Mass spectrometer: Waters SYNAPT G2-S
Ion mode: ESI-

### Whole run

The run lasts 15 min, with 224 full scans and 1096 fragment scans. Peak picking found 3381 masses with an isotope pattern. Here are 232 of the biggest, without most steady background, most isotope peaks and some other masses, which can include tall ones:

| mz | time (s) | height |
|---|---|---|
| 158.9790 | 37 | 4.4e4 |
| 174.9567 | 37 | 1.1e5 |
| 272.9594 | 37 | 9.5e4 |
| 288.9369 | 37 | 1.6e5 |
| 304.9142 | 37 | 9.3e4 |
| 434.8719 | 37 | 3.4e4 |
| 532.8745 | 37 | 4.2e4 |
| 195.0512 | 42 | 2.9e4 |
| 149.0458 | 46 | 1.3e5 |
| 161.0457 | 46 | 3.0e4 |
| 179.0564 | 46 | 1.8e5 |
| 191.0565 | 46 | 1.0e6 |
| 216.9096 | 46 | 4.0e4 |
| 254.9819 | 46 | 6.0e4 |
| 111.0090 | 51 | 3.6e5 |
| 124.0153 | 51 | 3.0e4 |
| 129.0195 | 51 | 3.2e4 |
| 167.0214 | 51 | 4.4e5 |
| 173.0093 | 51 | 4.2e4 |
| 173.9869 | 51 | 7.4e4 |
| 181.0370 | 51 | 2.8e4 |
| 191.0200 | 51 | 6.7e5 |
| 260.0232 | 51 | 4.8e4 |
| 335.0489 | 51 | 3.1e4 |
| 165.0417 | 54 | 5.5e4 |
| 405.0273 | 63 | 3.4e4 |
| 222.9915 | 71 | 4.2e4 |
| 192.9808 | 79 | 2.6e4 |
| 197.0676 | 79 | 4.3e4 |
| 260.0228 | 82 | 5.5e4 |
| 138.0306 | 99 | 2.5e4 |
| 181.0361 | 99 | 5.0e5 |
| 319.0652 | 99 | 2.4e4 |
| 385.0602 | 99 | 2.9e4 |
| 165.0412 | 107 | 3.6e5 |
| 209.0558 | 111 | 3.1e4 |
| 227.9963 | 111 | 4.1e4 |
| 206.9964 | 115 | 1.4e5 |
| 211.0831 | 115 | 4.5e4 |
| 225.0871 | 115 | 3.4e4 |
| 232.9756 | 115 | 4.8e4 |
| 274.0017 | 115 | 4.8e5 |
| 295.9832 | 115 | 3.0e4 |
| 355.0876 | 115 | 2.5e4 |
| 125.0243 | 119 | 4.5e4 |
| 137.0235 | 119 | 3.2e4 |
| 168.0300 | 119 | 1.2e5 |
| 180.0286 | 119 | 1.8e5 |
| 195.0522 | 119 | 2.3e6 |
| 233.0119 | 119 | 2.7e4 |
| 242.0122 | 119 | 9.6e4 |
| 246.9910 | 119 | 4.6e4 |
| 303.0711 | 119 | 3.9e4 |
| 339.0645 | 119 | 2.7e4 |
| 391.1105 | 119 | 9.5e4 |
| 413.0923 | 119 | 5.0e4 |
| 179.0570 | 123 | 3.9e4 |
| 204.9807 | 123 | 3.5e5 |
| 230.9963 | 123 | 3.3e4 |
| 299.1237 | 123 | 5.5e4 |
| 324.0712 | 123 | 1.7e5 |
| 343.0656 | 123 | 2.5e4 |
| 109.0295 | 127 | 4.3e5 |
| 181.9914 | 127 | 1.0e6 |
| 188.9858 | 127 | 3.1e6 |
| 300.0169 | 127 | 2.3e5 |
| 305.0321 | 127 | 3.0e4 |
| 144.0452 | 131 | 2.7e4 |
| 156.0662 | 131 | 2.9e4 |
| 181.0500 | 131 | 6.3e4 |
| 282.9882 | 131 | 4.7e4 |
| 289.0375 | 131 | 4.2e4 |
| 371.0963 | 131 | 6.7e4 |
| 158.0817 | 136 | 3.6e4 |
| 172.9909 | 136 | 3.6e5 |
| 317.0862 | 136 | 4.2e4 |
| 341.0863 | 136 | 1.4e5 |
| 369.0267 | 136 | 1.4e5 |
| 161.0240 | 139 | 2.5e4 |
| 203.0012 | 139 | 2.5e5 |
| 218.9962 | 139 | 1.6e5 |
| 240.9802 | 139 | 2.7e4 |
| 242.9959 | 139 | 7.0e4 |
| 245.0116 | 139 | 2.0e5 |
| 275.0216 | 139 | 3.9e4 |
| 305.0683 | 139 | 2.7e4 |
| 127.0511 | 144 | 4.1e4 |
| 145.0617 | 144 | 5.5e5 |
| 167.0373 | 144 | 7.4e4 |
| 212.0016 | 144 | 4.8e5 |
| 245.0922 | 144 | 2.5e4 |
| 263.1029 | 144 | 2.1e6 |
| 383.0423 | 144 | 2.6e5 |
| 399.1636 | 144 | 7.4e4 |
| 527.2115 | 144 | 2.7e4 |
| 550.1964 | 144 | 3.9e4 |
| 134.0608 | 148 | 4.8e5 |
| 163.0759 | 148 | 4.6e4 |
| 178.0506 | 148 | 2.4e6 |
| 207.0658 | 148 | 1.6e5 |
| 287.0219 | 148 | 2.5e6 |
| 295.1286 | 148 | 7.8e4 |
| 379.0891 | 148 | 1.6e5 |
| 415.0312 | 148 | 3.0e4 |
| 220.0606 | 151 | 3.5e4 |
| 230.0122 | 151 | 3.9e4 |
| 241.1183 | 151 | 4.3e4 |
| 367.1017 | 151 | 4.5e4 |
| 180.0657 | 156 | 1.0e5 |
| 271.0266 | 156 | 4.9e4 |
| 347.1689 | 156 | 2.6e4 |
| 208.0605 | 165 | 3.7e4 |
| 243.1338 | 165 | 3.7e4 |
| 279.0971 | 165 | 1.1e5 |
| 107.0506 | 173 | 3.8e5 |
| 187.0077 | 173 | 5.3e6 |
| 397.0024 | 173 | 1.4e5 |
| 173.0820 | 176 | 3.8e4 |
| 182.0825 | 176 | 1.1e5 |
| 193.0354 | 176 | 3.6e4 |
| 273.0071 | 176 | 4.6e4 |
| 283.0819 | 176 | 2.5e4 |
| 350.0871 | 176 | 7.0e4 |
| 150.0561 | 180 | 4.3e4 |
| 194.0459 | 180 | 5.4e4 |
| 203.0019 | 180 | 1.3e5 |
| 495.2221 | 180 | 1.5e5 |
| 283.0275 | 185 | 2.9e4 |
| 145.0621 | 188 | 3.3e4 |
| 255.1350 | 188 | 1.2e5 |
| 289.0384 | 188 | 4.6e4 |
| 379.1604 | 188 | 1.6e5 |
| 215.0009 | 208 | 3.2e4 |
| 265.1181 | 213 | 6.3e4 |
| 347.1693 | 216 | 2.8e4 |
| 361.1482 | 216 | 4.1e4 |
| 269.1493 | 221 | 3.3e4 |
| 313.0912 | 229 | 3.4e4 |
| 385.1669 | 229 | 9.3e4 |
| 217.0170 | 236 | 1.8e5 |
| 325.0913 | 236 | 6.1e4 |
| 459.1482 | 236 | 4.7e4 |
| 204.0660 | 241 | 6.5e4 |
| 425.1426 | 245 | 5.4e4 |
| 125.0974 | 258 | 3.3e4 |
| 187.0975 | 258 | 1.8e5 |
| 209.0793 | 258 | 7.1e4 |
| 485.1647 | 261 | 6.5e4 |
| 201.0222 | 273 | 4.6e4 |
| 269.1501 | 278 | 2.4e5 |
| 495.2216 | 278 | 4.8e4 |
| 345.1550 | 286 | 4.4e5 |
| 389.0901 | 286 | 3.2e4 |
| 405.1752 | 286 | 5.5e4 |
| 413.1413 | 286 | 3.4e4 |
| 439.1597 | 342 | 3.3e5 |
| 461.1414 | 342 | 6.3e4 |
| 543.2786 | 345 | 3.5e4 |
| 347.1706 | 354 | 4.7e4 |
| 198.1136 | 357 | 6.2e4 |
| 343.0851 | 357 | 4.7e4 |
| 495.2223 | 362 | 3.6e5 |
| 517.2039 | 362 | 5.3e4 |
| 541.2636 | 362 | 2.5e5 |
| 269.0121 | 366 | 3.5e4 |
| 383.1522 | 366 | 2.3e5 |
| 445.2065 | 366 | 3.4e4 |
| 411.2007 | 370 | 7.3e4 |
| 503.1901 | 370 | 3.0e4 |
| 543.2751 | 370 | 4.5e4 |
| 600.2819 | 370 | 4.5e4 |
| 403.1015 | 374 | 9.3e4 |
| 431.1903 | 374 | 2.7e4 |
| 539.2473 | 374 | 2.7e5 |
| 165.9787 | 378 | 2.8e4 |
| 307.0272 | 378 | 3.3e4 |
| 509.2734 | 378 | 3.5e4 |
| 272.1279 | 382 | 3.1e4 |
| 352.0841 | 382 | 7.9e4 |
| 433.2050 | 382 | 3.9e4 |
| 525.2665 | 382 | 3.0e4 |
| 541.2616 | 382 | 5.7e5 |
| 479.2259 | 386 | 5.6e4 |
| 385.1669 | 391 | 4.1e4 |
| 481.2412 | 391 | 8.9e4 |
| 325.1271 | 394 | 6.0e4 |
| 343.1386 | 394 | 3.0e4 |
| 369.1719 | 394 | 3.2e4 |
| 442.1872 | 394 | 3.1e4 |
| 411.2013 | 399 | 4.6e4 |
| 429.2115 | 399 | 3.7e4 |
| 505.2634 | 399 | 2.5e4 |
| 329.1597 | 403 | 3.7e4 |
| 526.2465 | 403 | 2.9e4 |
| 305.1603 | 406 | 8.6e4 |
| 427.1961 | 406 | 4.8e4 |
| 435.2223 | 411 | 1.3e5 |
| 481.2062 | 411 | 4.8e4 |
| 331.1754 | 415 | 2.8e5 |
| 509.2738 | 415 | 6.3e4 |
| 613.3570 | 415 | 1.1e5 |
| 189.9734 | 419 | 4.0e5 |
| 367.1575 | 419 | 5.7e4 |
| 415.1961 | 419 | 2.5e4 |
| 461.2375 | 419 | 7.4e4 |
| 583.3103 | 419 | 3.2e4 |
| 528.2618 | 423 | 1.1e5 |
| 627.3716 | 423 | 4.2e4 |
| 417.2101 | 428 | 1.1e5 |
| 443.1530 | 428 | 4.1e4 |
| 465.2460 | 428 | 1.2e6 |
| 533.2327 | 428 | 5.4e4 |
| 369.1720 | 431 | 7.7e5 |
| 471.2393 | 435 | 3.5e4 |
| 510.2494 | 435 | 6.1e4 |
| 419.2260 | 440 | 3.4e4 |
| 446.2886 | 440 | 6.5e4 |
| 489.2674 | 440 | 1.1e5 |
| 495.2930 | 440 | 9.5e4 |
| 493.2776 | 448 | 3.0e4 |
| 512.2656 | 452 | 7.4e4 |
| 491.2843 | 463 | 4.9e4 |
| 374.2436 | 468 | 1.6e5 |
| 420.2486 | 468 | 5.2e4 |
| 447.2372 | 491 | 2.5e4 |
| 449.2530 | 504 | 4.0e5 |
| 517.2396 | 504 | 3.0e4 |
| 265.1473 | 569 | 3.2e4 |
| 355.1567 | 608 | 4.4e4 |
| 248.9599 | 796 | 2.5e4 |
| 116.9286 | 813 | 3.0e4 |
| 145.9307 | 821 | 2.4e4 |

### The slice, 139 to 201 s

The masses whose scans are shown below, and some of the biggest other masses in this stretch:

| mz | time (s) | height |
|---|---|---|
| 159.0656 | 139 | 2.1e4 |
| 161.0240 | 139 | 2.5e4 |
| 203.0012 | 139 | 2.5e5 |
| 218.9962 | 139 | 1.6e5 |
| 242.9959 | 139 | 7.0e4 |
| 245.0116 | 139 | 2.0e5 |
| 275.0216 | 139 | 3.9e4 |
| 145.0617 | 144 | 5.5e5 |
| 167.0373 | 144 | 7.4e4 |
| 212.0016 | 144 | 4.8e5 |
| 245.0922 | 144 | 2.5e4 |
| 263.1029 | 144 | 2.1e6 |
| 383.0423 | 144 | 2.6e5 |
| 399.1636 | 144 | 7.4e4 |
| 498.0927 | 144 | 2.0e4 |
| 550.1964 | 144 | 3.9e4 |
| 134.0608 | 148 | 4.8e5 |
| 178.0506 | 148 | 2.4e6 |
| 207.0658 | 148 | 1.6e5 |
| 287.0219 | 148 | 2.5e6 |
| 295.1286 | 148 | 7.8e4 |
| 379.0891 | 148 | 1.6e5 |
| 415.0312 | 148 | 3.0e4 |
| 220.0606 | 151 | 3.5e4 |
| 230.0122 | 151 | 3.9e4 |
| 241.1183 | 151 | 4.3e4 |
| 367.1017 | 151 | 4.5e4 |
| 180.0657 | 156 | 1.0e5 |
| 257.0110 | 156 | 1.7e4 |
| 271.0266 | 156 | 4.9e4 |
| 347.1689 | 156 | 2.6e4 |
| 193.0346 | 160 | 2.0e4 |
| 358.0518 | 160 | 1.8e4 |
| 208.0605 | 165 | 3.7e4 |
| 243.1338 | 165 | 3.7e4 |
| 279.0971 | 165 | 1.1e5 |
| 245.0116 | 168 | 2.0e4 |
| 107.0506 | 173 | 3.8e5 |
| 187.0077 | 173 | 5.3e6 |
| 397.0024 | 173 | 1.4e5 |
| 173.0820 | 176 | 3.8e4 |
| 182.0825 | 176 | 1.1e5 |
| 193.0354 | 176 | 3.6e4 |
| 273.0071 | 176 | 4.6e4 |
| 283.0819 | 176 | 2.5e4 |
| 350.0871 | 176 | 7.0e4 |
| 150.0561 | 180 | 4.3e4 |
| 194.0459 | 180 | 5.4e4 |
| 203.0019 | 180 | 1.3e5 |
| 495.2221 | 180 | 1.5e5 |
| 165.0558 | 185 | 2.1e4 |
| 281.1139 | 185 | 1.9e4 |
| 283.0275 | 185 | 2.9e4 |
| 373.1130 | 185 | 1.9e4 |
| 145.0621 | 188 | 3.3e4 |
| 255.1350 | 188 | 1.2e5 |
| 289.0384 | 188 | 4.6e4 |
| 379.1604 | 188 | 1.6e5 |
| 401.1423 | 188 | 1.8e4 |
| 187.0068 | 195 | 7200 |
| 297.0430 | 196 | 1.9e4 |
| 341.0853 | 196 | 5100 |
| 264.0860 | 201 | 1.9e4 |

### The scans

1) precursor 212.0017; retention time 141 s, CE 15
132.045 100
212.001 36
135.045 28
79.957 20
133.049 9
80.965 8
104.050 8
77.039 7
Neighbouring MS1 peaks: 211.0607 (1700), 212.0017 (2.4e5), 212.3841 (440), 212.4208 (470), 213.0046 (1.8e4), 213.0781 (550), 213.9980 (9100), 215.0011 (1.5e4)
Likely formula C8H7NO4S ([M-H]-, ion C8H6NO4S-). A better scan would help confirm this.
Fragment ions:
  212.001: C8H6NO4S- precursor
  132.045: C8H6NO-
  104.050: C7H6N-
  80.965: HO3S-
  77.039: C6H5-
Structure candidates for C8H7NO4S [M-H]-, most likely first:
  Indoxyl sulfate, O=S(=O)(O)Oc1c[nH]c2ccccc12: 11%
  something else: 89%

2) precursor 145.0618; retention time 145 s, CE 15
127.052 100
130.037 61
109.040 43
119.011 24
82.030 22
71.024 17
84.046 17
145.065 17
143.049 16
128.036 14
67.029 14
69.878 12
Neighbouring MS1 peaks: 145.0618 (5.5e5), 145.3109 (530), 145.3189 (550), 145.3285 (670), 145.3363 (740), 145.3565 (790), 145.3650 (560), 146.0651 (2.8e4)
Composition C5H9N2O3-; not identified further. Likely class: Carboxylic acids and derivatives.
Fragment ions:
  128.036: C5H6NO3-
  127.052: C5H7N2O2-
  109.040: C5H5N2O-
  84.046: C4H6NO-
  82.030: C4H4NO-
  71.024: C2H3N2O-

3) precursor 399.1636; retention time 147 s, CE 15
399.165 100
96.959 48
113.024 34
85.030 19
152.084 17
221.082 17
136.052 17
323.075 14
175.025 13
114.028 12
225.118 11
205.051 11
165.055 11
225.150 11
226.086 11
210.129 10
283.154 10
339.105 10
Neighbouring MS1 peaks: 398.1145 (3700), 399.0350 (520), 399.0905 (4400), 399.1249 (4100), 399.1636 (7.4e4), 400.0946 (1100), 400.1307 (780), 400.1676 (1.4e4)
No confident match or formula.

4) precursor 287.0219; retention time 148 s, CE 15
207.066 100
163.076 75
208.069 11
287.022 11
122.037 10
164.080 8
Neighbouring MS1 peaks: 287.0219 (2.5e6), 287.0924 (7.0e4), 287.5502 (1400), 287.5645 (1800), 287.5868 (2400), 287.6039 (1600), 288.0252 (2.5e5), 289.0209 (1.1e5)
Likely formula C11H12O7S ([M-H]-, ion C11H11O7S-).
Fragment ions:
  287.022: C11H11O7S- precursor
  207.066: C11H11O4-
  163.076: C10H11O2-
Structure candidates for C11H12O7S [M-H]-, most likely first:
  O=C1CCC(Cc2ccc(O)c(OS(=O)(=O)O)c2)O1: 6%
  O=C1CCC(Cc2ccc(OS(=O)(=O)O)c(O)c2)O1: 5%
  something else: 89%

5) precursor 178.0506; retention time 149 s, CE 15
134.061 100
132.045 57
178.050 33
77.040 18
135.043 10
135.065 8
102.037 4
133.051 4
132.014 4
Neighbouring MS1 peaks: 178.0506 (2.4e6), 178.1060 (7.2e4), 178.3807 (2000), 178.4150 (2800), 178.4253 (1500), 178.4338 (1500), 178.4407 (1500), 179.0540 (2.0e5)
Composition C9H8NO3-; not identified further. A better scan would help confirm this.
Fragment ions:
  178.050: C9H8NO3- precursor
  134.061: C8H8NO-
  132.045: C8H6NO-
  77.040: C6H5-

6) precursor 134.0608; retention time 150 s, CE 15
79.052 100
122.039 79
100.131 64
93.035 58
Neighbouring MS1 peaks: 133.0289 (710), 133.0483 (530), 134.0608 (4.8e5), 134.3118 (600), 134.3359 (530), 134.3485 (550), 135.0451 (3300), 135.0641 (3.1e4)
Appears at about the same time as scan 5, whose fragments include this mass, so it may be a piece formed before the scan. From this scan alone: Ion formula probably C8H8NO-. Much of the strong signal is not assigned to this ion.

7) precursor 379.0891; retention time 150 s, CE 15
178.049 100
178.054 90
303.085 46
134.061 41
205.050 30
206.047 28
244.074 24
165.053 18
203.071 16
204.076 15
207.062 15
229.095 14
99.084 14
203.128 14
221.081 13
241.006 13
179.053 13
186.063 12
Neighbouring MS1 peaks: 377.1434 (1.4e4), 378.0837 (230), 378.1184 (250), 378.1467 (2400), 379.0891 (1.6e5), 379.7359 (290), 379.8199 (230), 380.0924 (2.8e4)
Likely formula C18H15F3N2O4 ([M-H]-, ion C18H14F3N2O4-). Likely class: Benzene and substituted derivatives. A better scan would help confirm this.
Fragment ions:
  206.047: C10H8NO4-
  134.061: C8H8NO-

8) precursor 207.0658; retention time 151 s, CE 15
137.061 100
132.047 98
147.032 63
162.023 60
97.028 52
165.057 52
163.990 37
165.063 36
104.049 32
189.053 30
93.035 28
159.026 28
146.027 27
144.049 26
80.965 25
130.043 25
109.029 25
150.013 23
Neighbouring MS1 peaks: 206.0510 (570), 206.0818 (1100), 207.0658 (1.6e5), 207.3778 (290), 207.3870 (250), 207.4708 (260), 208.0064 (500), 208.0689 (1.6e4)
Elutes with scan 4, which has this ion among its fragments, so it may be a piece broken off in the ion source. Going by this scan only: Ion formula probably C11H11O4-. Possibly formed in the source. Much of the strong signal is not assigned to this ion.

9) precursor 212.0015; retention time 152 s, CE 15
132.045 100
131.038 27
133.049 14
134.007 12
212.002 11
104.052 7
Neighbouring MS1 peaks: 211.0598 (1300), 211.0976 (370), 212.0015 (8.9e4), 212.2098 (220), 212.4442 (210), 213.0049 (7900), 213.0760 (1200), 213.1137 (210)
Tentatively Indoxyl sulfate, O=S(=O)(O)Oc1c[nH]c2ccccc12 (C8H7NO4S, [M-H]-).
Fragment ions:
  212.002: C8H6NO4S- precursor
  134.007: C7H4NS-
  132.045: C8H6NO-
  104.052: C7H6N-
Structure candidates for C8H7NO4S [M-H]-, most likely first:
  Indoxyl sulfate, O=S(=O)(O)Oc1c[nH]c2ccccc12: 55%
  something else: 45%

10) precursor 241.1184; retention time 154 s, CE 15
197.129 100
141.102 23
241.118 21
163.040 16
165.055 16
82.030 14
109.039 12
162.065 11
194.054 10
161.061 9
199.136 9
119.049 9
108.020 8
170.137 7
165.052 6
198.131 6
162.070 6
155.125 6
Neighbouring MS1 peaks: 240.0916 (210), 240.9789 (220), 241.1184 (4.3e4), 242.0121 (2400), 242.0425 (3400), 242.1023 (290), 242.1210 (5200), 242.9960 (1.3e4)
Likely formula C11H18N2O4 ([M-H]-, ion C11H17N2O4-). Likely class: Carboxylic acids and derivatives. A better scan would help confirm this.
Fragment ions:
  241.118: C11H17N2O4- precursor
  197.129: C10H17N2O2-
  165.055: C9H9O3-
  163.040: C9H7O3-
  161.061: C10H9O2-
  82.030: C4H4NO-
Structure candidates for C11H18N2O4 [M-H]-, most likely first:
  CCC=CCC(=O)NC(CCC(N)=O)C(=O)O (in silico): 11%
  something else: 89%

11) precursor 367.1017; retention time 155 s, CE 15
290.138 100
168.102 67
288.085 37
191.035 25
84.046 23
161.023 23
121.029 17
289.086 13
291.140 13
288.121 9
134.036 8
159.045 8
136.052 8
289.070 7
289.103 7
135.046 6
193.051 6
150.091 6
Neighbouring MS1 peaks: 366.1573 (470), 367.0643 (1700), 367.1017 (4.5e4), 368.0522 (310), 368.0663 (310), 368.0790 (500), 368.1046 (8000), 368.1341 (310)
Composition C17H19O9-; not identified further. A better scan would help confirm this. Much of the strong signal is not assigned to this ion.

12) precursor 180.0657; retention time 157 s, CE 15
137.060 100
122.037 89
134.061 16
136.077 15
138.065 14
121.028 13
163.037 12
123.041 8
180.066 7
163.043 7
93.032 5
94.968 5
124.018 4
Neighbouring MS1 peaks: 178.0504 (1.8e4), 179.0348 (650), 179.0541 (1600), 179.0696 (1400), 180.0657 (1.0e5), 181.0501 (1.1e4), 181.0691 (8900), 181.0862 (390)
Composition C9H10NO3-; not identified further.
Fragment ions:
  180.066: C9H10NO3- precursor
  137.060: C8H9O2-
  136.077: C8H10NO-
  134.061: C8H8NO-
  121.028: C7H5O2-

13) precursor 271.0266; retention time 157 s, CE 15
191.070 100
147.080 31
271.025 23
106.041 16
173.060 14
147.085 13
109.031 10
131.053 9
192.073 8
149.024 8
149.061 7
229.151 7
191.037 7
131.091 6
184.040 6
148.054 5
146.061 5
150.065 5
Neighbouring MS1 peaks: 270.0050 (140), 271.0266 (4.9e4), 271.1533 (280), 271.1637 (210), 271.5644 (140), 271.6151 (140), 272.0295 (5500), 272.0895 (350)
Ion formula probably C11H11O6S-. A better scan would help confirm this.
Fragment ions:
  191.070: C11H11O3-
  173.060: C11H9O2-
  149.061: C9H9O2-
  149.024: C8H5O3-

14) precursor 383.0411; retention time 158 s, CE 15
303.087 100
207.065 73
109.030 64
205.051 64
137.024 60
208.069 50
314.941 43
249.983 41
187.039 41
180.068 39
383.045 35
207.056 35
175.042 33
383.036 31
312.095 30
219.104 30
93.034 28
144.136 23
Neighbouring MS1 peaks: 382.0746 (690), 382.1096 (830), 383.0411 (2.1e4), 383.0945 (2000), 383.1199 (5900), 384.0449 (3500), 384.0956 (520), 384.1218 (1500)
Composition C16H15O9S-; not identified further. A better scan would help confirm this.

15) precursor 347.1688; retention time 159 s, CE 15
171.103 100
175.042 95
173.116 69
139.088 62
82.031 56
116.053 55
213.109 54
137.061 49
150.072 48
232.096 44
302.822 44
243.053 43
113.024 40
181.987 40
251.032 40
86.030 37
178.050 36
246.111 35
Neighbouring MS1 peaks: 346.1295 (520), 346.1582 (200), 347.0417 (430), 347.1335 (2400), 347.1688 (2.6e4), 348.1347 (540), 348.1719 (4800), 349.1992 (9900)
Ion formula probably C16H27O8-. A better scan would help confirm this. Much of the strong signal is not assigned to this ion.

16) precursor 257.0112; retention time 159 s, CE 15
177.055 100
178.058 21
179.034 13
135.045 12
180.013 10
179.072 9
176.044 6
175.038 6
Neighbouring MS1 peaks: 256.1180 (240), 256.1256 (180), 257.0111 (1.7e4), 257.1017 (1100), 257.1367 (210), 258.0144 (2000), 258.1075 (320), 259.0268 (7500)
Likely formula C10H10O6S ([M-H]-, ion C10H9O6S-). A better scan would help confirm this.
Fragment ions:
  179.034: C9H7O4-
  177.055: C10H9O3-
  135.045: C8H7O2-

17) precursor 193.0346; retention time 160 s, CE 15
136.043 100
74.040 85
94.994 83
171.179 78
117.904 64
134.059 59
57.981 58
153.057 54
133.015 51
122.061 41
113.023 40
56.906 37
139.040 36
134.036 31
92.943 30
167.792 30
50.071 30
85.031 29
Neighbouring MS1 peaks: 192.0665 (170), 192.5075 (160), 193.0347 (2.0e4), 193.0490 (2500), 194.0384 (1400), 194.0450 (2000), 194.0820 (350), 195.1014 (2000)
Composition C6H9O7-; not identified further. A better scan would help confirm this. Much of the strong signal is not assigned to this ion.

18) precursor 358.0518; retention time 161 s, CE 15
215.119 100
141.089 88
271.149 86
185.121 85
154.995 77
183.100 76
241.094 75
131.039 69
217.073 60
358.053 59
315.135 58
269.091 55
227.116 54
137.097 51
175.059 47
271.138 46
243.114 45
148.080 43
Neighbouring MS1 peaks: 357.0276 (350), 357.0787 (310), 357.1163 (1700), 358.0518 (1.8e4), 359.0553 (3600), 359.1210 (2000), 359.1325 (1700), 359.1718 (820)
No annotation.

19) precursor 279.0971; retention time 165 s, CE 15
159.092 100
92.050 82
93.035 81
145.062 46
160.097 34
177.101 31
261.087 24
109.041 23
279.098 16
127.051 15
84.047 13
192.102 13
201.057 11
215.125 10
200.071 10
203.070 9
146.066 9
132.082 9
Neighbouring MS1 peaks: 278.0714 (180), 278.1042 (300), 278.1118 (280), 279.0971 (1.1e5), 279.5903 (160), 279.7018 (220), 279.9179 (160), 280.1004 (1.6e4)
Likely formula C13H16N2O5 ([M-H]-, ion C13H15N2O5-). Likely class: Carboxylic acids and derivatives.
Fragment ions:
  279.098: C13H15N2O5- precursor
  261.087: C13H13N2O4-
  203.070: C12H11O3-
  201.057: C12H9O3-
  200.071: C12H10NO2-
  192.102: C11H14NO2-
  159.092: C10H11N2-
  145.062: C5H9N2O3-
  132.082: C9H10N-
  127.051: C5H7N2O2-
  109.041: C5H5N2O-
  93.035: C6H5O-
  92.050: C6H6N-
Structure candidates for C13H16N2O5 [M-H]-, most likely first:
  5-amino-5-oxo-2-[(2-phenoxyacetyl)amino]pentanoic acid, NC(=O)CCC(NC(=O)COc1ccccc1)C(=O)O (in silico): 22%
  something else: 78%

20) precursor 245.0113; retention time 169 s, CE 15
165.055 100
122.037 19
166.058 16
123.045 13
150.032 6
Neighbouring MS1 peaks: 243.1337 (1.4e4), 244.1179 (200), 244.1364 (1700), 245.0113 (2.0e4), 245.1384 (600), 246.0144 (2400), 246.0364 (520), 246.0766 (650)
Likely formula C9H10O6S ([M-H]-, ion C9H9O6S-).
Fragment ions:
  165.055: C9H9O3-
  123.045: C7H7O2-

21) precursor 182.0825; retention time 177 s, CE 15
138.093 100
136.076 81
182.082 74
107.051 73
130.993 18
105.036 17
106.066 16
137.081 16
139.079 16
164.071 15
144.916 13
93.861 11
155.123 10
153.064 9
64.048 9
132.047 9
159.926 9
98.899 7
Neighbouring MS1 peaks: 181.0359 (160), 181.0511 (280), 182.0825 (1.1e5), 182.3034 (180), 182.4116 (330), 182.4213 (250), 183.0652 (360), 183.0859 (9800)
Composition C9H12NO3-; not identified further.
Fragment ions:
  182.082: C9H12NO3- precursor
  164.071: C9H10NO2-
  138.093: C8H12NO-
  136.076: C8H10NO-
  132.047: C8H6NO-
  107.051: C7H7O-
  106.066: C7H8N-

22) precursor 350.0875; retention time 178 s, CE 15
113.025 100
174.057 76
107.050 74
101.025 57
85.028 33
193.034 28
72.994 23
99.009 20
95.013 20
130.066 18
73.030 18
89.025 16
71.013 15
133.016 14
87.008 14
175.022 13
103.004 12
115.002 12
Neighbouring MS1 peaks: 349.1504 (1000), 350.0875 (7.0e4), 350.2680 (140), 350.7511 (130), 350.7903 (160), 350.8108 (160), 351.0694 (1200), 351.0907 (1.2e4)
Ion formula probably C16H16NO8-.
Fragment ions:
  193.034: C6H9O7-
  174.057: C10H8NO2-
  133.016: C4H5O5-
  130.066: C9H8N-
  113.025: C5H5O3-
  107.050: C7H7O-
  103.004: C3H3O4-
  101.025: C4H5O3-
  99.009: C4H3O3-
  95.013: C5H3O2-
  89.025: C3H5O3-
  87.008: C3H3O3-
  73.030: C3H5O2-
  72.994: C2HO3-
  71.013: C3H3O2-
Structure candidates for C16H17NO8 [M-H]-, most likely first:
  Indolylacetylglucuronide, O=C(Cc1c[nH]c2ccccc12)OC1OC(C(=O)O)C(O)C(O)C1O: 14%
  O=C(O)C1OC(OC2C(=NO)C=Cc3ccccc32)C(O)C(O)C1O: 11%
  something else: 75%

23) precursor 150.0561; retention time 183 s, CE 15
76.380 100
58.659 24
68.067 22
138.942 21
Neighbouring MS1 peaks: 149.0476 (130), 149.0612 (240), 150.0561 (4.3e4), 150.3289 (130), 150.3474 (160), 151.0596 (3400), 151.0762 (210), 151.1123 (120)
Ion formula probably C8H8NO2-. Possibly formed in the source. Much of the strong signal is not assigned to this ion.

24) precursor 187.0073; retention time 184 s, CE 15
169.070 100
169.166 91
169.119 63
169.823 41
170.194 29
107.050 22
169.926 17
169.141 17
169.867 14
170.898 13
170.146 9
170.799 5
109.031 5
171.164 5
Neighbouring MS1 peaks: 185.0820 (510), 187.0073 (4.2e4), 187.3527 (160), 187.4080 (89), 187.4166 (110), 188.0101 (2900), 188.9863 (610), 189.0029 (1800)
Composition C7H7O4S-; not identified further. A better scan would help confirm this. Much of the strong signal is not assigned to this ion.

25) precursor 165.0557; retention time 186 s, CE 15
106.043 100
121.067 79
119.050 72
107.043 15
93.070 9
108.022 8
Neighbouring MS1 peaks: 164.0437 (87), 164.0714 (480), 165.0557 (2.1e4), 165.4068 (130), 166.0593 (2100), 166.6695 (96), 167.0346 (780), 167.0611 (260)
Composition C9H9O3-; not identified further.
Fragment ions:
  121.067: C8H9O-
  119.050: C8H7O-

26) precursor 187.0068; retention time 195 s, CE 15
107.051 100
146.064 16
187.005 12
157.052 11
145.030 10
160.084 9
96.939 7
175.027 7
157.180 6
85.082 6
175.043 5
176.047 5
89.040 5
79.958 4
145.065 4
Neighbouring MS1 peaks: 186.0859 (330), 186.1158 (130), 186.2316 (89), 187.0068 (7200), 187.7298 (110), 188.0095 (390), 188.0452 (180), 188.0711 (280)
Likely formula C7H8O4S ([M-H]-, ion C7H7O4S-).
Fragment ions:
  187.005: C7H7O4S- precursor
  107.051: C7H7O-
  89.040: C7H5-
Structure candidates for C7H8O4S [M-H]-, most likely first:
  p-Cresol sulfate, Cc1ccc(OS(=O)(=O)O)cc1: 43%
  o-cresol sulfate, Cc1ccccc1OS(=O)(=O)O: 12%
  something else: 45%

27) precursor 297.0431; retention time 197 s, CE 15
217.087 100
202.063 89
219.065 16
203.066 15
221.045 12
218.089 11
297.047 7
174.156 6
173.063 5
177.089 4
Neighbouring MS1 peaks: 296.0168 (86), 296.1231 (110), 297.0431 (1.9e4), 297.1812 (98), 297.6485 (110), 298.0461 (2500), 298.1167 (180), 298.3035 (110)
Ion formula probably C13H13O6S-.
Fragment ions:
  297.047: C13H13O6S- precursor
  221.045: C11H9O5-
  219.065: C12H11O4-
  217.087: C13H13O3-

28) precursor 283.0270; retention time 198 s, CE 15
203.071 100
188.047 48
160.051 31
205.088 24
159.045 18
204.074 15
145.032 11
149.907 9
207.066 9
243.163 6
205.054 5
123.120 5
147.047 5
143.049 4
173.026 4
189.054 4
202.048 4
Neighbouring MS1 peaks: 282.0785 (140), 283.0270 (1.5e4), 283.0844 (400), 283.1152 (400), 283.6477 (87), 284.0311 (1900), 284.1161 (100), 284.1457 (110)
Ion formula probably C12H11O6S-. A better scan would help confirm this.
Fragment ions:
  207.066: C11H11O4-
  203.071: C12H11O3-
  159.045: C10H7O2-
  143.049: C10H7O-

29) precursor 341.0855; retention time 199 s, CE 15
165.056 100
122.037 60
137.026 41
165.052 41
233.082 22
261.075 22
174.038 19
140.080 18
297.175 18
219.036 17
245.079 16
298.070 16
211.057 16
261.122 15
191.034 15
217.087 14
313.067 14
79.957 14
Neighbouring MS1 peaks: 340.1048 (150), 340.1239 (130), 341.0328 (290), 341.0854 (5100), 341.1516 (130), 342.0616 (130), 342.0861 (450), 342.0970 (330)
Losses from the precursor: C6H8O6 to 165.052. Ranked ion formulas (unconfirmed): C9H18N4O8P- 0.12.

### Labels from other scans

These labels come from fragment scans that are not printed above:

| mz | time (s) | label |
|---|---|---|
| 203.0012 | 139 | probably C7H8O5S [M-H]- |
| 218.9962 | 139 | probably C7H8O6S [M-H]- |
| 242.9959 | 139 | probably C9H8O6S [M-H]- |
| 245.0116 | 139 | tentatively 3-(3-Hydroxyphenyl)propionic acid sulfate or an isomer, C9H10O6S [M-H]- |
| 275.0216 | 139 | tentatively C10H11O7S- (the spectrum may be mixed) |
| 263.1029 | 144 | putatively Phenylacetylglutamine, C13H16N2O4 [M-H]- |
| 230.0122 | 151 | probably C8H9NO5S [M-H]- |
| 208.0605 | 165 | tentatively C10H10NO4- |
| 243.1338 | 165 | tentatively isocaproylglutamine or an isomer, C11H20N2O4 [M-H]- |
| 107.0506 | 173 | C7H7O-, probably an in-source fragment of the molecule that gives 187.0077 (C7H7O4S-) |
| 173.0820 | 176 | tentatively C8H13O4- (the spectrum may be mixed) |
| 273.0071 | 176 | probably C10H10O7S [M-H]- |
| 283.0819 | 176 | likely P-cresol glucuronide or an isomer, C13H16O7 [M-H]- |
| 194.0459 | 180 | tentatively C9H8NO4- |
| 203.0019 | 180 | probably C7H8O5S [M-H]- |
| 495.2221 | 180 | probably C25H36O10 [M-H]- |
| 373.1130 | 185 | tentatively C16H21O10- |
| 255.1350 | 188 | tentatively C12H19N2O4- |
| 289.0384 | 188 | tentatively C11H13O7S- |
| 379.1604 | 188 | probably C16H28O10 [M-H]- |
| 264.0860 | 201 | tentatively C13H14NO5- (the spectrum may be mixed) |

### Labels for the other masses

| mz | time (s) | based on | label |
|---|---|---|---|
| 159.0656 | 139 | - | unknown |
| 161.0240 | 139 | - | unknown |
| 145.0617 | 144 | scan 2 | C5H9N2O3- |
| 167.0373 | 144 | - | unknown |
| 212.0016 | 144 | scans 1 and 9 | tentatively Indoxyl sulfate, C8H7NO4S [M-H]- |
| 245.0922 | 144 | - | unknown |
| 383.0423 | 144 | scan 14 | probably C16H15O9S- |
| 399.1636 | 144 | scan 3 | unknown |
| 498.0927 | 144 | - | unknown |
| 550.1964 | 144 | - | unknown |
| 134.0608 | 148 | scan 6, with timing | C8H8NO-, probably an in-source fragment of the molecule that gives 178.0506 (C9H8NO3-) |
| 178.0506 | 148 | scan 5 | probably C9H8NO3- |
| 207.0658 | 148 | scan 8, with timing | C11H11O4-, probably an in-source fragment of the molecule that gives 287.0219 (C11H12O7S) |
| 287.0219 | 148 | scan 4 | probably C11H12O7S [M-H]- |
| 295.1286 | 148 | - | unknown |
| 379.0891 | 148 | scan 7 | probably C18H15F3N2O4 [M-H]- |
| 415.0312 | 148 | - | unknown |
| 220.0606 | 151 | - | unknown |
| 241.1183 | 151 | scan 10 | probably C11H18N2O4 [M-H]- |
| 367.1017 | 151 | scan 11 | probably C17H19O9- (the spectrum may be mixed) |
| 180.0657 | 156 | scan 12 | C9H10NO3- |
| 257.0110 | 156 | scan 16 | probably C10H10O6S [M-H]- |
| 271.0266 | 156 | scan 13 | tentatively C11H11O6S- |
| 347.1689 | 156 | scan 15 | tentatively C16H27O8- (the spectrum may be mixed) |
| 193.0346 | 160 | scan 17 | probably C6H9O7- (the spectrum may be mixed) |
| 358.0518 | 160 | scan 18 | unknown |
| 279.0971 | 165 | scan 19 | probably C13H16N2O5 [M-H]- |
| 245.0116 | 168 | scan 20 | probably C9H10O6S [M-H]- |
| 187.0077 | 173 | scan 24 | probably C7H7O4S- (the spectrum may be mixed) |
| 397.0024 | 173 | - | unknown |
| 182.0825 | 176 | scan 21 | C9H12NO3- |
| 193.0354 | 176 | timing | probably an in-source fragment of the molecule that gives 350.0871 (tentatively C16H16NO8-) |
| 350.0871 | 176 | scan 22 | tentatively C16H16NO8- |
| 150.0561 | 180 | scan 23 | tentatively C8H8NO2- (the spectrum may be mixed) |
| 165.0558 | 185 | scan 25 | C9H9O3- |
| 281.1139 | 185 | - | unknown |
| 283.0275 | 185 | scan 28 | tentatively C12H11O6S- |
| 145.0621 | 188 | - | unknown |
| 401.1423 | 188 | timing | probably [M+Na-2H]- of the molecule that gives 379.1604 (C16H28O10) |
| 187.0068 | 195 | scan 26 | probably C7H8O4S [M-H]- |
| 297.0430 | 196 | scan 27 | tentatively C13H13O6S- |
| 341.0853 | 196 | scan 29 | unknown |

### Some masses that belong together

- At 148 s, 2 masses probably come from one molecule, C11H12O7S: 287.0219 [M-H]- and 207.0658 fragment.
- At 188 s, 2 masses probably come from one molecule, C16H28O10: 379.1604 [M-H]- and 401.1423 [M+Na-2H]-.